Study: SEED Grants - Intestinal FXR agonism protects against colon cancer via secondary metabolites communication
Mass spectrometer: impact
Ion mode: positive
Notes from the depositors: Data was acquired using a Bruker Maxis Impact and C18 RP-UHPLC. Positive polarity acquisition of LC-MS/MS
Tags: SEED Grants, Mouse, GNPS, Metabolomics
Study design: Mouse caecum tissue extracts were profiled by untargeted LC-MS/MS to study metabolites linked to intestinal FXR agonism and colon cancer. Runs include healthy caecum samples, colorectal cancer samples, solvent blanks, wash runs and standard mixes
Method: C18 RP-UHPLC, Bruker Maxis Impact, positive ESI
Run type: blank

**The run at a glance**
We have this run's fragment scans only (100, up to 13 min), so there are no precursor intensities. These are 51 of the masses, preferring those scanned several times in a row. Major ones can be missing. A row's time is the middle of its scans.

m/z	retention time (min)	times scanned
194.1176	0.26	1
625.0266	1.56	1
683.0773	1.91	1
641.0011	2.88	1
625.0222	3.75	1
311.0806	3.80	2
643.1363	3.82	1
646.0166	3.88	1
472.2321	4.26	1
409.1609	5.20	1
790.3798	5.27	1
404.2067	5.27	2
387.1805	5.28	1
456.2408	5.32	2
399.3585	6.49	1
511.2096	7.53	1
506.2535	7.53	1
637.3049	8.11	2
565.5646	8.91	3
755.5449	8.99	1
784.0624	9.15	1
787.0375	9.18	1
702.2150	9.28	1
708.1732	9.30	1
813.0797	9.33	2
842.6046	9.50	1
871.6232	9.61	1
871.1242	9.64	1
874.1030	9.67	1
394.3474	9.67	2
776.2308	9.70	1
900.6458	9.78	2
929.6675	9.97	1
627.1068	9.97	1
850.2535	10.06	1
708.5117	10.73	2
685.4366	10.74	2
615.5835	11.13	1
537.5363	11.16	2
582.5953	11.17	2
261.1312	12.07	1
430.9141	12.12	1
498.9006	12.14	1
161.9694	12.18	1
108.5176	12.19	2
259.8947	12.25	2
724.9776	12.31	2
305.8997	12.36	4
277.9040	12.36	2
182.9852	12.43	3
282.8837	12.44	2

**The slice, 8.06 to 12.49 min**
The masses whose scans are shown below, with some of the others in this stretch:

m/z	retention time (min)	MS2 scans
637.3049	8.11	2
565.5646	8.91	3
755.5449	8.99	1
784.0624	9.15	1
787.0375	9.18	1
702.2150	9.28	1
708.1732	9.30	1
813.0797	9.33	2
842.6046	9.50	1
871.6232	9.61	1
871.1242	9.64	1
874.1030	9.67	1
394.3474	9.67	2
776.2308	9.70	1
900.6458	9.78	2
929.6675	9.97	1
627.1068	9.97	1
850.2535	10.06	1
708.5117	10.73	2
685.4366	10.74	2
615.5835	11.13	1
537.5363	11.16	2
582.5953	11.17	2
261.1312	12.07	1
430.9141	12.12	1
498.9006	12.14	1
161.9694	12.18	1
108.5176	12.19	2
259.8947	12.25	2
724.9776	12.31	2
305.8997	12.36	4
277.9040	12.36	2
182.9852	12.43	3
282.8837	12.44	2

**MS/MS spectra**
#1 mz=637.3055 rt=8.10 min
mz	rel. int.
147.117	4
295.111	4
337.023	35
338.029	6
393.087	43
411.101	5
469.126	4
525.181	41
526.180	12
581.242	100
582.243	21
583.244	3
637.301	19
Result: Best ion formula, uncertain: C33H51O8P2+. Confidence 0.58.
Fragment ions:
- 637.301 C33H51O8P2+ (precursor)
- 581.242 C29H43O8P2+ (C4H8 lost)
- 525.181 C25H35O8P2+
- 393.087 C15H23O8P2+
- 337.023 C11H15O8P2+
- 295.111 C22H15O+
- 147.117 C11H15+
Possible structures for C33H50O8P2 [M+H]+ (probability):
- CC(C)(C)c1ccc(OP2(=O)OCC3(CO2)COP(=O)(Oc2ccc(C(C)(C)C)cc2C(C)(C)C)OC3)c(C(C)(C)C)c1, p=0.47
- none of these, p=0.53

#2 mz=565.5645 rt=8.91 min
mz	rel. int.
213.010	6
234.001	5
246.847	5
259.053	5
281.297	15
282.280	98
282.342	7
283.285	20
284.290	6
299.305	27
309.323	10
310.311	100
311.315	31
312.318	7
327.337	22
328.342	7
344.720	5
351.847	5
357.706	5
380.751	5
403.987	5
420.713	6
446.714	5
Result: [M+H]+ of C36H72N2O2; probably N-[2-(hexadecanoylamino)ethyl]octadecanamide, CCCCCCCCCCCCCCCCCC(=O)NCCNC(=O)CCCCCCCCCCCCCCC or a near isomer. Confidence 0.74. Class: Fatty Acyls. A better scan would help confirm this.
Fragment ions:
- 327.337 C20H43N2O+
- 310.311 C20H40NO+
- 299.305 C18H39N2O+
- 282.280 C18H36NO+

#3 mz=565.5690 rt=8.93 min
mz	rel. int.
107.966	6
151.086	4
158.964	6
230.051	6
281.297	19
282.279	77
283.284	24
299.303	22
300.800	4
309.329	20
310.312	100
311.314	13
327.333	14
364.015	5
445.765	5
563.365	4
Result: Best ion formula, uncertain: C36H73N2O2+. A better scan would help confirm this.

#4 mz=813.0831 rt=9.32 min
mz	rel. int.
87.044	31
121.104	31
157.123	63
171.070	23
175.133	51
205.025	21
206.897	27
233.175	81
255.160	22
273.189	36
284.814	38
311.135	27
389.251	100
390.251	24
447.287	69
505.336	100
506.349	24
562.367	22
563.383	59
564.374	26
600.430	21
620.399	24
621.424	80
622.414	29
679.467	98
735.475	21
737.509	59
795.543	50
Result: Fragments with one fitting formula: 157.123 C9H17O2+, 87.044 C4H7O2+. Formula: undetermined. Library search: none.

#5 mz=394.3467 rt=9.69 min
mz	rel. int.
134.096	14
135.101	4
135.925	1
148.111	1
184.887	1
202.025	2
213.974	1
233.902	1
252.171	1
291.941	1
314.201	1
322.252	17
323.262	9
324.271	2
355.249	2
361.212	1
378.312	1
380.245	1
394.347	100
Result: [M+H]+ of C28H43N; probably DODPA, CC(C)(C)CC(C)(C)c1ccc(Nc2ccc(C(C)(C)CC(C)(C)C)cc2)cc1 or a near isomer. Confidence 0.74. Class: Benzene and substituted derivatives. A better scan would help confirm this.
Fragment ions:
- 394.347 C28H44N+ (precursor)
- 322.252 C23H32N+ (C5H12 lost)
- 148.111 C10H14N+
- 134.096 C9H12N+
Possible structures for C28H43N [M+H]+ (probability):
- DODPA, CC(C)(C)CC(C)(C)c1ccc(Nc2ccc(C(C)(C)CC(C)(C)C)cc2)cc1, p=0.43
- CCCCCC(C)(C)c1ccc(Nc2ccc(C(C)(C)CCCCC)cc2)cc1, p=0.09
- CCCC(C)C(C)(C)c1ccc(Nc2ccc(C(C)(C)C(C)CCC)cc2)cc1, p=0.03
- none of these, p=0.45

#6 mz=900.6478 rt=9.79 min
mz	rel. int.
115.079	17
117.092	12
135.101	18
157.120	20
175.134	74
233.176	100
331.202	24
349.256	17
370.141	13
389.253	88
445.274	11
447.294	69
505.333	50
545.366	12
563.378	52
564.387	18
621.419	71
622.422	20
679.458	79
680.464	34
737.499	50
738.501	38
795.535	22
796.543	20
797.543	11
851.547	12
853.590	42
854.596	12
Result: Fragments with one fitting formula: 135.101 C6H15O3+. Formula: undetermined. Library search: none.

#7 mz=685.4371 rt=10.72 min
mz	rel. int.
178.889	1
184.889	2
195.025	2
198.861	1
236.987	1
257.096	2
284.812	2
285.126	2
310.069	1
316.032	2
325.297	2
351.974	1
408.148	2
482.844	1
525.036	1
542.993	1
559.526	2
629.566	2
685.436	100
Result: Best ion formula, uncertain: C42H63NaO4P+. A better scan would help confirm this.

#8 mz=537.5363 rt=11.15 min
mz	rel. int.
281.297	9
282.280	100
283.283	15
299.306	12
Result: Tentatively N-[2-(hexadecanoylamino)ethyl]hexadecanamide, CCCCCCCCCCCCCCCC(=O)NCCNC(=O)CCCCCCCCCCCCCCC or a related isomer (C34H68N2O2, [M+H]+). A better scan would help confirm this. Confidence 0.68.
Fragment ions:
- 299.306 C18H39N2O+
- 282.280 C18H36NO+

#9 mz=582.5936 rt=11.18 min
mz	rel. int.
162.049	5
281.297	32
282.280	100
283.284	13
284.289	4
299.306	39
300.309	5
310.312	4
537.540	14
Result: [M+NH4]+ of C36H72N2O2; probably N-[2-(hexadecanoylamino)ethyl]octadecanamide, CCCCCCCCCCCCCCCCCC(=O)NCCNC(=O)CCCCCCCCCCCCCCC or a near isomer. Confidence 0.70.
Fragment ions:
- 299.306 C18H39N2O+
- 282.280 C18H36NO+

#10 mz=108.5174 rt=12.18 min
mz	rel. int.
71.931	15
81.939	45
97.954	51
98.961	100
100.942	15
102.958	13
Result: Reads as inorganic or metal-containing ion. Confidence 0.80.

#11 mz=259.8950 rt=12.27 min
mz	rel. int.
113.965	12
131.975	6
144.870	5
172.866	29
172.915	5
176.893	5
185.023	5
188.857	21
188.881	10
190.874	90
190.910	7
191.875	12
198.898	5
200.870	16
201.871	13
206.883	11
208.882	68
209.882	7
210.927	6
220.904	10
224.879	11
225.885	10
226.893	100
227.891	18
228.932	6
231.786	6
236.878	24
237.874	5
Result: Reads as inorganic or metal-containing ion. Confidence 0.80.

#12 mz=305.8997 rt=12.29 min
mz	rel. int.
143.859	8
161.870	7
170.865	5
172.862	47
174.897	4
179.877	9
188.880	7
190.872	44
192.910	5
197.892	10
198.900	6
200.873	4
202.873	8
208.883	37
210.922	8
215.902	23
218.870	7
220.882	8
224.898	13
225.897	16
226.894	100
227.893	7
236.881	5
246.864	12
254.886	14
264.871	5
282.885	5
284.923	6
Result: Reads as inorganic or metal-containing ion. Confidence 0.80.

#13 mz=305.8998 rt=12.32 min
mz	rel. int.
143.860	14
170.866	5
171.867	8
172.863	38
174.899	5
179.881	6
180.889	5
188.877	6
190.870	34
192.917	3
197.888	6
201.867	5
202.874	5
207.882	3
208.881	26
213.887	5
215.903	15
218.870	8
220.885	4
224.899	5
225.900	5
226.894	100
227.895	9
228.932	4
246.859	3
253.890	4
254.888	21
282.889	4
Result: Reads as inorganic or metal-containing ion. Confidence 0.80.

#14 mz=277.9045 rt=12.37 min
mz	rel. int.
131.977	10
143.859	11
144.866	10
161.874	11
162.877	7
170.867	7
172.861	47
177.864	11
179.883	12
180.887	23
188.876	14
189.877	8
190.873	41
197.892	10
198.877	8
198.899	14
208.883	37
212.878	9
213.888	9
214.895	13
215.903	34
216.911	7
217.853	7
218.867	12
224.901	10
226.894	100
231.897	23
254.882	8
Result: Reads as inorganic or metal-containing ion. Confidence 0.80.

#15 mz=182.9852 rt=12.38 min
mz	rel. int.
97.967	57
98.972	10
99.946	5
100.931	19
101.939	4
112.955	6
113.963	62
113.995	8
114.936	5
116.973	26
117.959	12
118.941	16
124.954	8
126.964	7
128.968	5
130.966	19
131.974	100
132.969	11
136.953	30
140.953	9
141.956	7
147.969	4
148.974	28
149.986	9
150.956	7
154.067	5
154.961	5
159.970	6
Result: Reads as inorganic or metal-containing ion. Confidence 0.80.

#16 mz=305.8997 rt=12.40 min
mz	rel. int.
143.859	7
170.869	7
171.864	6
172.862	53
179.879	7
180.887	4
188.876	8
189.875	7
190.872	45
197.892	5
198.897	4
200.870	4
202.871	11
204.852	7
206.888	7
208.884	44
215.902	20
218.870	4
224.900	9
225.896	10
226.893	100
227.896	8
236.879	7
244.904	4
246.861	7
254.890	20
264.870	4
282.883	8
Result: Reads as inorganic or metal-containing ion. Confidence 0.80.

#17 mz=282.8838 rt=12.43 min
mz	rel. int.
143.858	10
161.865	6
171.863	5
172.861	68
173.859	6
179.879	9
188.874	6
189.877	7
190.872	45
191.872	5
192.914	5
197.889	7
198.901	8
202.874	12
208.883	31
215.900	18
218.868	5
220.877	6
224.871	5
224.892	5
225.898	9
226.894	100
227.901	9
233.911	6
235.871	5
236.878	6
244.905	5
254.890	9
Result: Reads as inorganic or metal-containing ion. Confidence 0.80.

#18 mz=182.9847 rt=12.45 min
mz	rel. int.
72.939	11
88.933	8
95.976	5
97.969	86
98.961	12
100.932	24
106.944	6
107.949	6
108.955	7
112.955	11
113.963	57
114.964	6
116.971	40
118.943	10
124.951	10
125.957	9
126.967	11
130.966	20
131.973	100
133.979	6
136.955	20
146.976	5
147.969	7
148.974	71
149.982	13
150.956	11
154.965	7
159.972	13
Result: Reads as inorganic or metal-containing ion. Confidence 0.80.

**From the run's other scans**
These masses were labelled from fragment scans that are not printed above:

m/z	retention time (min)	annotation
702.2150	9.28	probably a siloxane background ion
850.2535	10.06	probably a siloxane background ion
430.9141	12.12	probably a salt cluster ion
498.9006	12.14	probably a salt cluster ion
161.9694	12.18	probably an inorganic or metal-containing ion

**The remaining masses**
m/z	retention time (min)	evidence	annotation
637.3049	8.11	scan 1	tentatively C33H51O8P2+
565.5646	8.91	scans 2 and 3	likely N-[2-(hexadecanoylamino)ethyl]octadecanamide or an isomer, C36H72N2O2 [M+H]+, usually a lab contaminant
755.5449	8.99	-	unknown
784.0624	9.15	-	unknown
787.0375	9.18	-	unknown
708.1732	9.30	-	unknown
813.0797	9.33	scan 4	unknown
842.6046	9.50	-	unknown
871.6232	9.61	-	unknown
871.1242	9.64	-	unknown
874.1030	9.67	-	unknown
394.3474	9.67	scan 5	likely DODPA or an isomer, C28H43N [M+H]+, usually a lab contaminant
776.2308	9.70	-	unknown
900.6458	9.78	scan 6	unknown
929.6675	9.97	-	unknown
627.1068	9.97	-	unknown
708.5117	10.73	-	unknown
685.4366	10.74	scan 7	tentatively C42H63NaO4P+
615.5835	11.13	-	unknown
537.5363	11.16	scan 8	tentatively N-[2-(hexadecanoylamino)ethyl]hexadecanamide or an isomer, C34H68N2O2 [M+H]+, usually a lab contaminant
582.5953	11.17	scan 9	likely N-[2-(hexadecanoylamino)ethyl]octadecanamide or an isomer, C36H72N2O2 [M+NH4]+, usually a lab contaminant
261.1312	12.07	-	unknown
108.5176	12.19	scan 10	probably an inorganic or metal-containing ion
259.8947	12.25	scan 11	probably an inorganic or metal-containing ion
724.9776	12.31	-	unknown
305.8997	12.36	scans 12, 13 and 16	probably an inorganic or metal-containing ion
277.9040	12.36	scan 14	probably an inorganic or metal-containing ion
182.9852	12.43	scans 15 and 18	probably an inorganic or metal-containing ion
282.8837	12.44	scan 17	probably an inorganic or metal-containing ion